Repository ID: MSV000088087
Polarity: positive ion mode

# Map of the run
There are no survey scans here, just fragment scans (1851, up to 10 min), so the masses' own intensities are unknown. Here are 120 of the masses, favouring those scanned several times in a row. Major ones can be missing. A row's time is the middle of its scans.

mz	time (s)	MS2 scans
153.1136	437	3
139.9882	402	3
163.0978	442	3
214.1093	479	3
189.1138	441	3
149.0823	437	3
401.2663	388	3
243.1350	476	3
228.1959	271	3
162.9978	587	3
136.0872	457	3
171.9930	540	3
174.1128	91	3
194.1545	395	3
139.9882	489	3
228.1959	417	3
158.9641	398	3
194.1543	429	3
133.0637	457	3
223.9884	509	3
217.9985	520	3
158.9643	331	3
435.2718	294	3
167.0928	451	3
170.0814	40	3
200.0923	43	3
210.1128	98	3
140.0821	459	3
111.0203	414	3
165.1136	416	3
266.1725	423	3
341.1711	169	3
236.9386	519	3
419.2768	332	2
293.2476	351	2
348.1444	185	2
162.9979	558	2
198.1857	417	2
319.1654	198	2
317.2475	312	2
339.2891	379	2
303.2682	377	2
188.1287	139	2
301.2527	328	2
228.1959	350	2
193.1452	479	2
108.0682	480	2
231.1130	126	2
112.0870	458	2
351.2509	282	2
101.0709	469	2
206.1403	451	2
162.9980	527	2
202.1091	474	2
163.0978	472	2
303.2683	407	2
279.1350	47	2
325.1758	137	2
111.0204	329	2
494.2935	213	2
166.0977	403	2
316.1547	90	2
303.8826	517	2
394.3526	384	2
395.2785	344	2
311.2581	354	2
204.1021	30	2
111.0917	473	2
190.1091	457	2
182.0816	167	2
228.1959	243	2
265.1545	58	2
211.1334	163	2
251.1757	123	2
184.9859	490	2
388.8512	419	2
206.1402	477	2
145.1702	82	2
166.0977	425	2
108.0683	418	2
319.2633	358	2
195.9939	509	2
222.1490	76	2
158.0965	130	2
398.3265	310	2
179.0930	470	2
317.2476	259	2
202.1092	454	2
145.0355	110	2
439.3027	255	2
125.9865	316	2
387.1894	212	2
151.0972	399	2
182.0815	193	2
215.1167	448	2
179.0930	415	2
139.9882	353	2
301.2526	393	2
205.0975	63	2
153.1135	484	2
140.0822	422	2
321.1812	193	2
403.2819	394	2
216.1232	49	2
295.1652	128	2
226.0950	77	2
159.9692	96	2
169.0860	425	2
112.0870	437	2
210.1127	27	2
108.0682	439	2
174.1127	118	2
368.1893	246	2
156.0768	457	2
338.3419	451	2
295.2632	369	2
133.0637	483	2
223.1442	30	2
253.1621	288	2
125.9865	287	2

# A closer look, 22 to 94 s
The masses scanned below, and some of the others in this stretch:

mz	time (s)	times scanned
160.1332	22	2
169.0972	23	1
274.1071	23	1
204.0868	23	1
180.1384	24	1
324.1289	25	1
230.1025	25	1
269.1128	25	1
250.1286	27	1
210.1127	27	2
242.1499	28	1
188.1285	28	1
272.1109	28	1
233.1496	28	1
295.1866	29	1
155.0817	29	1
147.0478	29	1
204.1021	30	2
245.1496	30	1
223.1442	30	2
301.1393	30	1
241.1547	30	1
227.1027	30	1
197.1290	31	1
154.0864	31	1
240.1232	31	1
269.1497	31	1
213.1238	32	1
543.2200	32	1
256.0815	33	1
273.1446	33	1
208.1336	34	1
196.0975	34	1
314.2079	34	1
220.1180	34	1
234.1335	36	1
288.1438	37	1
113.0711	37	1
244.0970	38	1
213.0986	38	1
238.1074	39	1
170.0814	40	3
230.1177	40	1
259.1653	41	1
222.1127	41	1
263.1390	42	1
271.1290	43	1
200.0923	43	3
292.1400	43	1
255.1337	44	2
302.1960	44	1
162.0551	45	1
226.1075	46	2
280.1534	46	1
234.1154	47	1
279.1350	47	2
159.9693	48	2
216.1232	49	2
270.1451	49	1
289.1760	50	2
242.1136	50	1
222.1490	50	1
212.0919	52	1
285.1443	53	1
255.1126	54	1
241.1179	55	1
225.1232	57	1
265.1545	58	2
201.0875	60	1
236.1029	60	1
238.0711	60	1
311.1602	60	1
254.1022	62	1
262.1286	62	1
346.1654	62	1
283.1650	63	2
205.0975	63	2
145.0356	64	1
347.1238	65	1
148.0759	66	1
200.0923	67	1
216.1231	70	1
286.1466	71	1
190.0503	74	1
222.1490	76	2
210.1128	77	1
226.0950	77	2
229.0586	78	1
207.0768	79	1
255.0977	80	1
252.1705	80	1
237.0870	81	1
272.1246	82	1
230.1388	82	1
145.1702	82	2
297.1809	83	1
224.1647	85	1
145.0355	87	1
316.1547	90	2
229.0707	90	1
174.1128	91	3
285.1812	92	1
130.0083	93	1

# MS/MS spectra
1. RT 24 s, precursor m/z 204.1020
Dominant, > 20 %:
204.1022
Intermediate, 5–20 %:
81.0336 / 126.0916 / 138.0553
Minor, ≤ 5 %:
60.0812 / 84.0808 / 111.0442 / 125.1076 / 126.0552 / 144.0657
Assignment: Ion formula C12H14NO2+; adduct and structure open. Estimated probability 0.94.
Peak assignments: 81.0336: C5H5O+; 84.0808: C5H10N+; 111.0442: C6H7O2+ loss of C6H7N; 126.0552: C6H8NO2+ loss of C6H6; 138.0553: C7H8NO2+ loss of C5H6; 204.1022: C12H14NO2+ (precursor)

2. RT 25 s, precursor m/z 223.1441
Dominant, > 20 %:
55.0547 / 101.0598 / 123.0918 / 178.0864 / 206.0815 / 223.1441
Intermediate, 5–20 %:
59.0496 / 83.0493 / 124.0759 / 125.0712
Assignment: Ion formula C12H19N2O2+; adduct and structure open. Estimated probability 0.99.
Peak assignments: 55.0547: C4H7+; 59.0496: C3H7O+; 83.0493: C5H7O+; 101.0598: C5H9O2+; 123.0918: C7H11N2+; 124.0759: C7H10NO+ loss of C5H9NO; 125.0712: C6H9N2O+ loss of C6H10O; 178.0864: C10H12NO2+ loss of C2H7N; 223.1441: C12H19N2O2+ (precursor)

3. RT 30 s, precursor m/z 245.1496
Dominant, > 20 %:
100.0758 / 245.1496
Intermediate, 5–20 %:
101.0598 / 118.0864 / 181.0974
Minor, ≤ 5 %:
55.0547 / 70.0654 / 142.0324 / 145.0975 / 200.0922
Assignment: Ion formula C11H21N2O4+; adduct and structure open. Estimated probability 0.98.
Peak assignments: 55.0547: C4H7+; 70.0654: C4H8N+; 100.0758: C5H10NO+; 101.0598: C5H9O2+; 118.0864: C5H12NO2+; 145.0975: C6H13N2O2+; 181.0974: C9H13N2O2+; 200.0922: C9H14NO4+ loss of C2H7N; 245.1496: C11H21N2O4+ (precursor)

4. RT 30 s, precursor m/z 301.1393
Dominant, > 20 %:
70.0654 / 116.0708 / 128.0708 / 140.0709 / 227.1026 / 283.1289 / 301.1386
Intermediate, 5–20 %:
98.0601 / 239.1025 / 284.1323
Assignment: Ion C13H21N2O6+, likely [M+H]+ of C13H20N2O6; structure open. Estimated probability 0.80.
Peak assignments: 70.0654: C4H8N+; 98.0601: C5H8NO+; 116.0708: C5H10NO2+; 128.0708: C6H10NO2+; 140.0709: C7H10NO2+; 227.1026: C10H15N2O4+ loss of C3H6O2; 239.1025: C11H15N2O4+ loss of C2H6O2; 283.1289: C13H19N2O5+ loss of H2O; 301.1386: C13H21N2O6+ (precursor)

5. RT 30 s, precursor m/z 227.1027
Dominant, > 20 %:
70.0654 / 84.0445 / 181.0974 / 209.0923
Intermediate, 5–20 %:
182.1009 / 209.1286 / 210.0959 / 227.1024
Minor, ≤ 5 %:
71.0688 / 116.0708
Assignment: Ion formula C10H15N2O4+; adduct and structure open. Estimated probability 1.00. Class: Carboxylic acids and derivatives.
Peak assignments: 70.0654: C4H8N+; 84.0445: C4H6NO+; 116.0708: C5H10NO2+; 181.0974: C9H13N2O2+ loss of CH2O2; 209.0923: C10H13N2O3+ loss of H2O; 227.1024: C10H15N2O4+ (precursor)

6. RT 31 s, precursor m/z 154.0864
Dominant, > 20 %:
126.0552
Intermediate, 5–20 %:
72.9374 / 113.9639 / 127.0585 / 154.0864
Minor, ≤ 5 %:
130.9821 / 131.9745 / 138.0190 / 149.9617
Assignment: Ion formula C8H12NO2+; adduct and structure open. Estimated probability 0.97.
Peak assignments: 126.0552: C6H8NO2+ loss of C2H4; 154.0864: C8H12NO2+ (precursor)

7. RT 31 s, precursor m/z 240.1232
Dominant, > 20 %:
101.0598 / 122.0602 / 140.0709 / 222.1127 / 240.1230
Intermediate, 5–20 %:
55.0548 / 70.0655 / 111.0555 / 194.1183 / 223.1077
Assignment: Ion formula C12H18NO4+; adduct and structure open. Estimated probability 0.99.
Peak assignments: 55.0548: C4H7+; 70.0655: C4H8N+; 101.0598: C5H9O2+; 122.0602: C7H8NO+; 140.0709: C7H10NO2+; 194.1183: C11H16NO2+ loss of CH2O2; 222.1127: C12H16NO3+ loss of H2O; 240.1230: C12H18NO4+ (precursor)

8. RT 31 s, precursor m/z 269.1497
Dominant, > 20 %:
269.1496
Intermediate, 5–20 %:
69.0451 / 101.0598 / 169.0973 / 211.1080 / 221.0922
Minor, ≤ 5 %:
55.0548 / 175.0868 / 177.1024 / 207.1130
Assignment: Ion formula probably C13H21N2O4+. Estimated probability 0.81.
Peak assignments: 55.0548: C4H7+; 69.0451: C3H5N2+; 101.0598: C5H9O2+; 169.0973: C8H13N2O2+; 175.0868: C10H11N2O+; 177.1024: C10H13N2O+ loss of C3H8O3; 207.1130: C11H15N2O2+ loss of C2H6O2; 211.1080: C10H15N2O3+ loss of C3H6O; 221.0922: C11H13N2O3+; 269.1496: C13H21N2O4+ (precursor)

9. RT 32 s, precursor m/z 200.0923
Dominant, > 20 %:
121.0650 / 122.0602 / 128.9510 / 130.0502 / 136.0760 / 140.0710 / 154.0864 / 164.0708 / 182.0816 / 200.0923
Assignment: Ion formula C9H14NO4+; adduct and structure open. Estimated probability 0.92.
Peak assignments: 121.0650: C8H9O+ loss of CH5NO3; 122.0602: C7H8NO+ loss of C2H6O3; 130.0502: C5H8NO3+ loss of C4H6O; 136.0760: C8H10NO+ loss of CH2O2 + H2O; 140.0710: C7H10NO2+ loss of C2H4O2; 154.0864: C8H12NO2+ loss of CH2O2; 164.0708: C9H10NO2+ loss of 2 H2O; 182.0816: C9H12NO3+ loss of H2O; 200.0923: C9H14NO4+ (precursor)

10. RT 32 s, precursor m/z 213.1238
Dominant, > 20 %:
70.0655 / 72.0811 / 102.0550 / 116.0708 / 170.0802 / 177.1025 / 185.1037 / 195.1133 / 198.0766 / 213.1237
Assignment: Ion C10H17N2O3+, likely [M+H]+ of C10H16N2O3; structure open. Estimated probability 0.98.
Peak assignments: 70.0655: C4H8N+; 72.0811: C4H10N+; 102.0550: C4H8NO2+; 116.0708: C5H10NO2+ loss of C5H7NO; 177.1025: C10H13N2O+ loss of 2 H2O; 195.1133: C10H15N2O2+ loss of H2O; 213.1237: C10H17N2O3+ (precursor)
Structure candidates for C10H16N2O3 [M+H]+, most likely first: 0.16 OCCc1cnc(CCO)c(CCO)n1 (in silico); 0.84 other

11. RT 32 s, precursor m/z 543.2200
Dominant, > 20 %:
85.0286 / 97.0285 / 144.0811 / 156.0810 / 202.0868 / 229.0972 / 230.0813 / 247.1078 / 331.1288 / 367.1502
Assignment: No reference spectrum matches. Formula: undetermined. By mass alone: 156.0810 C11H10N+, 144.0811 C10H10N+, 97.0285 C5H5O2+, 85.0286 C4H5O2+.

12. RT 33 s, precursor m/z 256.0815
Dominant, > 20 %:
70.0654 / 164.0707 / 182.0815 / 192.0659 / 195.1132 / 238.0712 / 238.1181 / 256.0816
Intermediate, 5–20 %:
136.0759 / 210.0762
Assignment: Ion C11H14NO6+, likely [M+H]+ of C11H13NO6; structure open. Estimated probability 0.94.
Peak assignments: 70.0654: C4H8N+; 136.0759: C8H10NO+; 164.0707: C9H10NO2+ loss of C2H4O4; 182.0815: C9H12NO3+ loss of C2H2O3; 192.0659: C10H10NO3+ loss of CH2O2 + H2O; 210.0762: C10H12NO4+ loss of CH2O2; 238.0712: C11H12NO5+ loss of H2O; 256.0816: C11H14NO6+ (precursor)
Structure candidates for C11H13NO6 [M+H]+, most likely first: 0.18 2-(3,4-dimethyl-2,5-dioxopyrrol-1-yl)pentanedioic acid, CC1=C(C)C(=O)N(C(CCC(=O)O)C(=O)O)C1=O; 0.82 other

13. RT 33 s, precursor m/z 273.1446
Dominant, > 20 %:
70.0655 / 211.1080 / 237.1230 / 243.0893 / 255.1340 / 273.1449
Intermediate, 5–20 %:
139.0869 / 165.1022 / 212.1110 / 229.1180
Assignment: Ion formula C12H21N2O5+; adduct and structure open. Estimated probability 0.99. Class: Carboxylic acids and derivatives.
Peak assignments: 70.0655: C4H8N+; 139.0869: C7H11N2O+; 165.1022: C9H13N2O+; 211.1080: C10H15N2O3+ loss of C2H6O2; 229.1180: C10H17N2O4+ loss of C2H4O; 237.1230: C12H17N2O3+ loss of 2 H2O; 255.1340: C12H19N2O4+ loss of H2O; 273.1449: C12H21N2O5+ (precursor)

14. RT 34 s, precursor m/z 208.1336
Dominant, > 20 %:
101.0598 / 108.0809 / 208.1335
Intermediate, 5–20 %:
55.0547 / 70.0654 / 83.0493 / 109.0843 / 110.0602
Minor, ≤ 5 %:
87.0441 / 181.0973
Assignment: Ion formula C12H18NO2+; adduct and structure open. Estimated probability 1.00.
Peak assignments: 55.0547: C4H7+; 70.0654: C4H8N+; 83.0493: C5H7O+; 87.0441: C4H7O2+; 101.0598: C5H9O2+; 108.0809: C7H10N+; 110.0602: C6H8NO+ loss of C6H10O; 208.1335: C12H18NO2+ (precursor)

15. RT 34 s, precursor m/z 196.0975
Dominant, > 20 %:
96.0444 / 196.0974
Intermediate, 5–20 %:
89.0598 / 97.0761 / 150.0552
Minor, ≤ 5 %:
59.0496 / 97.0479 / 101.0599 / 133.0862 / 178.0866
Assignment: Comes out with scan 10, and together they fit one molecule, C10H16N2O3, as [M+H]+ there and [M+H-NH3]+ here. The ion is then C10H14NO3+.
Peak assignments: 59.0496: C3H7O+; 89.0598: C4H9O2+; 96.0444: C5H6NO+; 101.0599: C5H9O2+ loss of C5H5NO; 150.0552: C8H8NO2+ loss of C2H6O; 178.0866: C10H12NO2+ loss of H2O; 196.0974: C10H14NO3+ (precursor)

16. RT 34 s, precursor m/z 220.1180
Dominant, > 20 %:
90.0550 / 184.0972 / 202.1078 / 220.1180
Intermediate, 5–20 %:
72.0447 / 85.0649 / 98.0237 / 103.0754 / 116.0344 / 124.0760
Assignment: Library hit: pantothenic acid; C9H17NO5; [M+H]+; CC(C)(CO)C(O)C(=O)NCCC(=O)O.
Peak assignments: 72.0447: C3H6NO+; 85.0649: C5H9O+; 90.0550: C3H8NO2+; 98.0237: C4H4NO2+; 103.0754: C5H11O2+ from *C(O)C(C)(C)CO; 116.0344: C4H6NO3+ from *C(=O)NCCC(=O)O; 124.0760: C7H10NO+; 184.0972: C9H14NO3+ loss of 2 H2O; 202.1078: C9H16NO4+ loss of H2O; 220.1180: C9H18NO5+ (precursor)

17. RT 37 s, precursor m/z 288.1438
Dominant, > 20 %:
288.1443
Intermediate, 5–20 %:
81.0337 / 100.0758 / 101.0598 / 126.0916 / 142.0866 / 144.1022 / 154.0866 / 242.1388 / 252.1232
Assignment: Ion formula probably C13H22NO6+. Estimated probability 0.79.
Peak assignments: 81.0337: C5H5O+; 100.0758: C5H10NO+; 101.0598: C5H9O2+; 126.0916: C7H12NO+; 142.0866: C7H12NO2+; 144.1022: C7H14NO2+; 154.0866: C8H12NO2+; 242.1388: C12H20NO4+ loss of CH2O2; 252.1232: C13H18NO4+ loss of 2 H2O; 288.1443: C13H22NO6+ (precursor)

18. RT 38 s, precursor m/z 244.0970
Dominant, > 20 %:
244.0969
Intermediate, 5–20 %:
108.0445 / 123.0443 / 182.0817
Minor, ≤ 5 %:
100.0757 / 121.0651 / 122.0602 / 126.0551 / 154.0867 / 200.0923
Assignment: Ion formula C14H14NO3+; adduct and structure open. Estimated probability 0.99.
Peak assignments: 108.0445: C6H6NO+; 121.0651: C8H9O+; 122.0602: C7H8NO+; 123.0443: C7H7O2+; 126.0551: C6H8NO2+; 244.0969: C14H14NO3+ (precursor)

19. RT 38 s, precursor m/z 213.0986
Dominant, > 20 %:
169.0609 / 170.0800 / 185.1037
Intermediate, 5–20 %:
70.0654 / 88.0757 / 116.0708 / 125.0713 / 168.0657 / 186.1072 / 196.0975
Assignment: Ion C8H13N4O3+, likely [M+H]+ of C8H12N4O3; structure open. Estimated probability 0.90.
Peak assignments: 70.0654: C4H8N+; 88.0757: C4H10NO+; 116.0708: C5H10NO2+ loss of C3H3N3O; 125.0713: C6H9N2O+ loss of C2H4N2O2; 169.0609: C7H9N2O3+ loss of CH4N2; 170.0800: C6H10N4O2+•; 185.1037: C7H13N4O2+ loss of CO
Structure candidates for C8H12N4O3 [M+H]+, most likely first: 0.48 CN(C=O)c1c(N)n(C)c(=O)n(C)c1=O; 0.52 other

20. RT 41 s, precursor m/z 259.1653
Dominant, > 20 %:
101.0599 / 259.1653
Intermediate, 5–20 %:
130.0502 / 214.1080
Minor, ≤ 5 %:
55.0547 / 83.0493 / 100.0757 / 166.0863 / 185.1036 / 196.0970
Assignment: Ion formula C12H23N2O4+; adduct and structure open. Estimated probability 0.93.
Peak assignments: 55.0547: C4H7+; 83.0493: C5H7O+; 100.0757: C5H10NO+; 101.0599: C5H9O2+; 130.0502: C5H8NO3+; 166.0863: C9H12NO2+; 196.0970: C10H14NO3+; 214.1080: C10H16NO4+ loss of C2H7N; 259.1653: C12H23N2O4+ (precursor)

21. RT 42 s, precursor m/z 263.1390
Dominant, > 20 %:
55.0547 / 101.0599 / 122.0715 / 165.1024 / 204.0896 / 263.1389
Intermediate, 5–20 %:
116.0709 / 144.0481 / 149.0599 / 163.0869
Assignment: Ion formula C14H19N2O3+; adduct and structure open. Estimated probability 0.94.
Peak assignments: 55.0547: C4H7+; 101.0599: C5H9O2+; 116.0709: C5H10NO2+; 149.0599: C9H9O2+; 163.0869: C9H11N2O+; 165.1024: C9H13N2O+ loss of C5H6O2; 204.0896: C11H12N2O2+•; 263.1389: C14H19N2O3+ (precursor)

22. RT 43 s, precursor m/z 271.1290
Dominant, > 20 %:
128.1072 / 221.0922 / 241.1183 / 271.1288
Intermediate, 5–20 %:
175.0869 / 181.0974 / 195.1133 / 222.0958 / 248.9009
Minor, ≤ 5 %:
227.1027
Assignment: Ion C12H19N2O5+, likely [M+H]+ of C12H18N2O5; structure open. Estimated probability 0.79.
Peak assignments: 128.1072: C7H14NO+; 175.0869: C10H11N2O+; 181.0974: C9H13N2O2+ loss of C3H6O3; 195.1133: C10H15N2O2+ loss of C2H4O3; 221.0922: C11H13N2O3+; 227.1027: C10H15N2O4+ loss of C2H4O; 241.1183: C11H17N2O4+ loss of CH2O; 271.1288: C12H19N2O5+ (precursor)

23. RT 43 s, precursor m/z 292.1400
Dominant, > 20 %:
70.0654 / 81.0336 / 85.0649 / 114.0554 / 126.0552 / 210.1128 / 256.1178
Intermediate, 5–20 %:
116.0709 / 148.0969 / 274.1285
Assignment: Ion C12H22NO7+, likely [M+H]+ of C12H21NO7; structure open. Estimated probability 0.90.
Peak assignments: 70.0654: C4H8N+; 81.0336: C5H5O+; 85.0649: C5H9O+; 114.0554: C5H8NO2+; 116.0709: C5H10NO2+; 126.0552: C6H8NO2+; 148.0969: C6H14NO3+; 210.1128: C11H16NO3+; 256.1178: C12H18NO5+ loss of 2 H2O; 274.1285: C12H20NO6+ loss of H2O

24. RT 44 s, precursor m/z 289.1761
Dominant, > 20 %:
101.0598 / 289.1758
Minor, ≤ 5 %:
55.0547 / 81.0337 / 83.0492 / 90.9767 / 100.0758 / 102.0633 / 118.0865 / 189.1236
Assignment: Level 3: related to the [M+H]+ ion of 4-aminovaleric acid betaine, CC(CCC(=O)[O-])[N+](C)(C)C, with +C5H7NO3 (+129.0426 Da). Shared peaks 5, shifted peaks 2. So [M+H]+ of C13H24N2O5. The link is tentative.
Peak assignments: 55.0547: C4H7+; 83.0492: C5H7O+; 100.0758: C5H10NO+; 101.0598: C5H9O2+; 189.1236: C8H17N2O3+; 289.1758: C13H25N2O5+ (precursor)

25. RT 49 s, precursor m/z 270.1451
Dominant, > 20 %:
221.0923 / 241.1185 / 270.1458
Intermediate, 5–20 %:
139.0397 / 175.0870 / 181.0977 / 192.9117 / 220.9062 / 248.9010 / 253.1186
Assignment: Ion formula probably C12H20N3O4+. Estimated probability 0.59.
Peak assignments: 139.0397: C7H7O3+; 175.0870: C10H11N2O+; 181.0977: C9H13N2O2+ loss of C3H7NO2; 221.0923: C11H13N2O3+; 241.1185: C11H17N2O4+ loss of CH3N; 253.1186: C12H17N2O4+ loss of NH3; 270.1458: C12H20N3O4+ (precursor)

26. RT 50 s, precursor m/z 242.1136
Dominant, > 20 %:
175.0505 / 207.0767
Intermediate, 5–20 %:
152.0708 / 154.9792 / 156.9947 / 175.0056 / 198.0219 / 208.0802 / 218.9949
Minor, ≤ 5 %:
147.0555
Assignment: Ion formula C10H16N3O4+; adduct and structure open. Estimated probability 0.98.
Peak assignments: 147.0555: C8H7N2O+; 152.0708: C8H10NO2+ loss of C2H6N2O2; 175.0505: C9H7N2O2+; 207.0767: C10H11N2O3+ loss of H2O + NH3

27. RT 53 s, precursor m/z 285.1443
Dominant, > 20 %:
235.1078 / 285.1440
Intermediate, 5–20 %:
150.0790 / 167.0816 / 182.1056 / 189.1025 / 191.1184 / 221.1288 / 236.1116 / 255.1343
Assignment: Ion C13H21N2O5+, likely [M+H]+ of C13H20N2O5; structure open. Estimated probability 0.95.
Peak assignments: 167.0816: C8H11N2O2+; 182.1056: C9H14N2O2+•; 189.1025: C11H13N2O+; 191.1184: C11H15N2O+ loss of C2H6O4; 221.1288: C12H17N2O2+ loss of CH2O2 + H2O; 235.1078: C12H15N2O3+; 255.1343: C12H19N2O4+ loss of CH2O; 285.1440: C13H21N2O5+ (precursor)

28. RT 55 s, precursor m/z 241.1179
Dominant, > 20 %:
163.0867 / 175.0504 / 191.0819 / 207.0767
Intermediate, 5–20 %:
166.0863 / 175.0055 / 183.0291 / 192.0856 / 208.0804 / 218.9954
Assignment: Ion formula probably C11H17N2O4+. Estimated probability 0.81.
Peak assignments: 163.0867: C9H11N2O+ loss of C2H6O3; 166.0863: C9H12NO2+ loss of C2H5NO2; 175.0504: C9H7N2O2+; 191.0819: C10H11N2O2+; 207.0767: C10H11N2O3+

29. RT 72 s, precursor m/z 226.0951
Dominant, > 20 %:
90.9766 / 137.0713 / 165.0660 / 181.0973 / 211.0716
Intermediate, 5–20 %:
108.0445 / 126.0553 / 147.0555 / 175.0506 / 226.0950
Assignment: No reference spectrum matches. Formula: undetermined. By mass alone: 137.0713 C7H9N2O+, 108.0445 C6H6NO+.

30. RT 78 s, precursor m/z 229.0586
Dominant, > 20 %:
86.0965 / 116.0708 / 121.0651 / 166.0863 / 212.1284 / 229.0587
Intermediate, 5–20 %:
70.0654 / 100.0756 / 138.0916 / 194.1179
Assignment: Ion formula C10H10N2NaO3+; adduct and structure open. This ion alone may not settle the call.

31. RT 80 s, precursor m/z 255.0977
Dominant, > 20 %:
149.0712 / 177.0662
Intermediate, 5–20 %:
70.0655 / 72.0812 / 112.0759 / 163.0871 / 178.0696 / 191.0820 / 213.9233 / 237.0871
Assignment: Ion formula C11H15N2O5+; adduct and structure open. Estimated probability 0.99.
Peak assignments: 70.0655: C4H8N+; 72.0812: C4H10N+; 112.0759: C6H10NO+; 149.0712: C8H9N2O+; 163.0871: C9H11N2O+ loss of C2H4O4; 177.0662: C9H9N2O2+ loss of C2H6O3; 191.0820: C10H11N2O2+ loss of CH2O2 + H2O; 237.0871: C11H13N2O4+ loss of H2O

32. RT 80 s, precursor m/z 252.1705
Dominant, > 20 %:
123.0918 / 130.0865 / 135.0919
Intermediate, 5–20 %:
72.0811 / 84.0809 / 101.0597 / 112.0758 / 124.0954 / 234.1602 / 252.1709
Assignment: Ion formula C13H22N3O2+; adduct and structure open. Estimated probability 0.90.
Peak assignments: 72.0811: C4H10N+; 84.0809: C5H10N+; 101.0597: C5H9O2+; 112.0758: C6H10NO+; 123.0918: C7H11N2+; 130.0865: C6H12NO2+; 135.0919: C8H11N2+; 234.1602: C13H20N3O+ loss of H2O; 252.1709: C13H22N3O2+ (precursor)

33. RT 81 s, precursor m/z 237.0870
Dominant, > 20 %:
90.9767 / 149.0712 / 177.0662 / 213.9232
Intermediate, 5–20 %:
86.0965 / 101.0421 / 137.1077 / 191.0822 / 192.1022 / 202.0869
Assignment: Ion C11H13N2O4+, likely [M+H]+ of C11H12N2O4; structure open. Estimated probability 0.78.
Peak assignments: 137.1077: C8H13N2+ loss of C3O4; 149.0712: C8H9N2O+ loss of C3H4O3; 177.0662: C9H9N2O2+ loss of C2H4O2; 191.0822: C10H11N2O2+ loss of CH2O2

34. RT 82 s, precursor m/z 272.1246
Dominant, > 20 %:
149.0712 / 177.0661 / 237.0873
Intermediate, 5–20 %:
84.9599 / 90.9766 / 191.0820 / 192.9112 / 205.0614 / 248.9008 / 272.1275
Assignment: Ion formula C11H18N3O5+; adduct and structure open. Estimated probability 0.94.
Peak assignments: 149.0712: C8H9N2O+; 177.0661: C9H9N2O2+; 191.0820: C10H11N2O2+; 205.0614: C10H9N2O3+; 237.0873: C11H13N2O4+ loss of H2O + NH3; 272.1275: C11H18N3O5+ (precursor)

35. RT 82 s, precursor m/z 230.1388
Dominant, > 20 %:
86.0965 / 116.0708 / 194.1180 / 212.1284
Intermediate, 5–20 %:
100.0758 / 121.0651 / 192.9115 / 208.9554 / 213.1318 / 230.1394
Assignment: Ion C11H20NO4+, likely [M+H]+ of C11H19NO4; structure open. Estimated probability 0.83. Class: Carboxylic acids and derivatives.
Peak assignments: 86.0965: C5H12N+; 100.0758: C5H10NO+; 116.0708: C5H10NO2+; 121.0651: C8H9O+; 194.1180: C11H16NO2+ loss of 2 H2O; 212.1284: C11H18NO3+ loss of H2O; 230.1394: C11H20NO4+ (precursor)

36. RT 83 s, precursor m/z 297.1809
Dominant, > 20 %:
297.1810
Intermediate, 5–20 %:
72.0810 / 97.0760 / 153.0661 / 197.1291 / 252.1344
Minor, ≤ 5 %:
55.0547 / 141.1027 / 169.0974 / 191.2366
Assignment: Ion formula C15H25N2O4+; adduct and structure open. Estimated probability 0.95.
Peak assignments: 55.0547: C4H7+; 72.0810: C4H10N+; 97.0760: C5H9N2+; 141.1027: C7H13N2O+; 153.0661: C7H9N2O2+; 169.0974: C8H13N2O2+; 197.1291: C10H17N2O2+; 297.1810: C15H25N2O4+ (precursor)

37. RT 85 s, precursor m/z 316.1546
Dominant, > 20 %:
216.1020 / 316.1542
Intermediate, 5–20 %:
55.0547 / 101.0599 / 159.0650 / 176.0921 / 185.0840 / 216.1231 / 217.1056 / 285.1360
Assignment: Ion formula C18H22NO4+; adduct and structure open. Estimated probability 0.98.
Peak assignments: 55.0547: C4H7+; 101.0599: C5H9O2+; 159.0650: C7H11O4+; 176.0921: C7H14NO4+; 185.0840: C12H11NO+•; 216.1020: C13H14NO2+; 216.1231: C10H18NO4+; 285.1360: C17H19NO3+•; 316.1542: C18H22NO4+ (precursor)

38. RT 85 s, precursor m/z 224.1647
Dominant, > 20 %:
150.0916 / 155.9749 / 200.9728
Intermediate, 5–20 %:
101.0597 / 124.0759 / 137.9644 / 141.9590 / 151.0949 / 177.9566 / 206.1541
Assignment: Ion C13H22NO2+, likely [M+H]+ of C13H21NO2; structure open. Estimated probability 0.94.
Peak assignments: 101.0597: C5H9O2+; 124.0759: C7H10NO+; 150.0916: C9H12NO+ loss of C4H10O; 206.1541: C13H20NO+ loss of H2O
Structure candidates for C13H21NO2 [M+H]+, most likely first: 0.25 4-[2-(tert-butylamino)-1-hydroxyethyl]-2-methylphenol, Cc1cc(C(O)CNC(C)(C)C)ccc1O; 0.75 other

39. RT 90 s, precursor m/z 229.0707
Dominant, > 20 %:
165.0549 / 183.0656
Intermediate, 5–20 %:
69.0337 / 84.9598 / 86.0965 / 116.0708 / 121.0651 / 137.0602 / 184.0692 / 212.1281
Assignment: Ion C10H13O6+, likely [M+H]+ of C10H12O6; structure open. Estimated probability 0.93.
Peak assignments: 69.0337: C4H5O+; 121.0651: C8H9O+; 137.0602: C8H9O2+ loss of C2H4O4; 165.0549: C9H9O3+ loss of CH2O2 + H2O; 183.0656: C9H11O4+ loss of CH2O2
Structure candidates for C10H12O6 [M+H]+, most likely first: 0.20 CC1(C(=O)O)C=C(O)C(C)(C(=O)O)C=C1O; 0.17 O=C(O)C1CC2(C(=O)O)C=CC(O)C(C2)O1; 0.63 other

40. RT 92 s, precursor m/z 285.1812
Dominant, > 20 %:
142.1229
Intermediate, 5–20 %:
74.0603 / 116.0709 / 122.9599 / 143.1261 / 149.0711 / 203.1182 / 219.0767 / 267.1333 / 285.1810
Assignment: Ion C14H25N2O4+, likely [M+H]+ of C14H24N2O4; structure open. Estimated probability 0.92. Class: Carboxylic acids and derivatives.
Peak assignments: 74.0603: C3H8NO+; 116.0709: C5H10NO2+; 142.1229: C8H16NO+; 149.0711: C8H9N2O+; 203.1182: C12H15N2O+; 285.1810: C14H25N2O4+ (precursor)

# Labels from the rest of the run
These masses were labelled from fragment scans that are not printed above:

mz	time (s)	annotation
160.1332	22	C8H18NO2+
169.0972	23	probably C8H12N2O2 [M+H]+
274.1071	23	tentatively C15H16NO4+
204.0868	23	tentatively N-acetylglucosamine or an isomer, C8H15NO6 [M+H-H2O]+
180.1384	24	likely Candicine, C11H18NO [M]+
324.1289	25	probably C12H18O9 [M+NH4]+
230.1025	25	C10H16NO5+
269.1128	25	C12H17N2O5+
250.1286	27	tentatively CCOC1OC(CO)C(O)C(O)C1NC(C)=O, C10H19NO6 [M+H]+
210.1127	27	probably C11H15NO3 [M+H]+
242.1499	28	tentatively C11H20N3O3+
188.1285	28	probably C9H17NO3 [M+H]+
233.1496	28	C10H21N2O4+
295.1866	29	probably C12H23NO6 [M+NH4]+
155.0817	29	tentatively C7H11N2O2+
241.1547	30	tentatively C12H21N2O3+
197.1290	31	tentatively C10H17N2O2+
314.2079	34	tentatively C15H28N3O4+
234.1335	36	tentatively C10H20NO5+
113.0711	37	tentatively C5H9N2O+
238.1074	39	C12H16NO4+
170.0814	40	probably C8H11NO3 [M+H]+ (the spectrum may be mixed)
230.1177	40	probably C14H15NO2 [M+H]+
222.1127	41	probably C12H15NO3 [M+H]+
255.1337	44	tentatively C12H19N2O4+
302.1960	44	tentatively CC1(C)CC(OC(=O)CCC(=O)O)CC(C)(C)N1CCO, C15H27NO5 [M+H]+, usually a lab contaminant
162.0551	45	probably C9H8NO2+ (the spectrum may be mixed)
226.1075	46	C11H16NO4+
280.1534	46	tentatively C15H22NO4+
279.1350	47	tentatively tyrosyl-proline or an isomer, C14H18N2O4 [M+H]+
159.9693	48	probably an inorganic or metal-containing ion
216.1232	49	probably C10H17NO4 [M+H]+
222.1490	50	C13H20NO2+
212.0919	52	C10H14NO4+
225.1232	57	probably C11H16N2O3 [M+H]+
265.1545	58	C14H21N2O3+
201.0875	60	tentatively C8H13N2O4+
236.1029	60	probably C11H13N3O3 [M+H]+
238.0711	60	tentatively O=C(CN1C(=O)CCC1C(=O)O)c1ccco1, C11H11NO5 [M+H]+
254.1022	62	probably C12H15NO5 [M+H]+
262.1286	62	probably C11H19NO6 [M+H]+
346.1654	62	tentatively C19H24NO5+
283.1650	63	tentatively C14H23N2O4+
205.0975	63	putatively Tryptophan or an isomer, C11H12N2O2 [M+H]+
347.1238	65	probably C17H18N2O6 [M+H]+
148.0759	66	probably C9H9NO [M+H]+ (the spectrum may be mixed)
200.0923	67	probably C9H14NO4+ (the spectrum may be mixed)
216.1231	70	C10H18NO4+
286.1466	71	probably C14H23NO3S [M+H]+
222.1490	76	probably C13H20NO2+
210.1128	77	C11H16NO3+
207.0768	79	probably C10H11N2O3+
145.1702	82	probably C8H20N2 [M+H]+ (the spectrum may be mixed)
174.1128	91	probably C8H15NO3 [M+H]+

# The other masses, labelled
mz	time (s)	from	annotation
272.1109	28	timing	probably [M+Na]+ of the molecule that gives 250.1286 (tentatively CCOC1OC(CO)C(O)C(O)C1NC(C)=O)
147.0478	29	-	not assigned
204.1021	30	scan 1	C12H14NO2+
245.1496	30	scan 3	C11H21N2O4+
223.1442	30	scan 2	C12H19N2O2+
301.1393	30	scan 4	probably C13H20N2O6 [M+H]+
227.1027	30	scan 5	C10H15N2O4+
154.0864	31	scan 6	C8H12NO2+
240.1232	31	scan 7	C12H18NO4+
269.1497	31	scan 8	tentatively C13H21N2O4+
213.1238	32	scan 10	probably C10H16N2O3 [M+H]+
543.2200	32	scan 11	not assigned
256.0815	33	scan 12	probably C11H13NO6 [M+H]+
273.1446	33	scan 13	C12H21N2O5+
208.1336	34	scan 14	C12H18NO2+
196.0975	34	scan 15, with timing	probably [M+H-NH3]+ of the molecule that gives 213.1238 (C10H16N2O3)
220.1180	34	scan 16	putatively pantothenic acid, C9H17NO5 [M+H]+
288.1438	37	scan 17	tentatively C13H22NO6+
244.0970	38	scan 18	C14H14NO3+
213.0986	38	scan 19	probably C8H12N4O3 [M+H]+
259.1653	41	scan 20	C12H23N2O4+
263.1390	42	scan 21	C14H19N2O3+
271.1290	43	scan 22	probably C12H18N2O5 [M+H]+
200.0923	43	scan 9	C9H14NO4+
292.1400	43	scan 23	probably C12H21NO7 [M+H]+
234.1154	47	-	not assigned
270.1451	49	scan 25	tentatively C12H20N3O4+
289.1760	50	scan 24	probably C13H24N2O5 [M+H]+
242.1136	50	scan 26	C10H16N3O4+
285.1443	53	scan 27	probably C13H20N2O5 [M+H]+
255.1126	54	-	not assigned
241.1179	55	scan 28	tentatively C11H17N2O4+
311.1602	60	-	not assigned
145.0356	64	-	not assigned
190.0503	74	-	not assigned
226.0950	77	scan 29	not assigned
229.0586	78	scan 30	probably C10H10N2NaO3+
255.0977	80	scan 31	C11H15N2O5+
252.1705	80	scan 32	C13H22N3O2+
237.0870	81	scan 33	probably C11H12N2O4 [M+H]+
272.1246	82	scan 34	C11H18N3O5+
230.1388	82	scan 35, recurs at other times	probably C11H19NO4 [M+H]+ (perhaps background, or a peak's tail)
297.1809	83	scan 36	C15H25N2O4+
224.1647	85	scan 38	probably C13H21NO2 [M+H]+
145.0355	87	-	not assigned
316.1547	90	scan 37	C18H22NO4+
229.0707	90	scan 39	probably C10H12O6 [M+H]+
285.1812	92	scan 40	probably C14H24N2O4 [M+H]+
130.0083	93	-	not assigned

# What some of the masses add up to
- At 27 s, 2 masses probably come from one molecule, tentatively CCOC1OC(CO)C(O)C(O)C1NC(C)=O (C10H19NO6): 250.1286 [M+H]+ and 272.1109 [M+Na]+.
- At 32 s, 2 masses probably come from one molecule, C10H16N2O3: 213.1238 [M+H]+ and 196.0975 [M+H-NH3]+.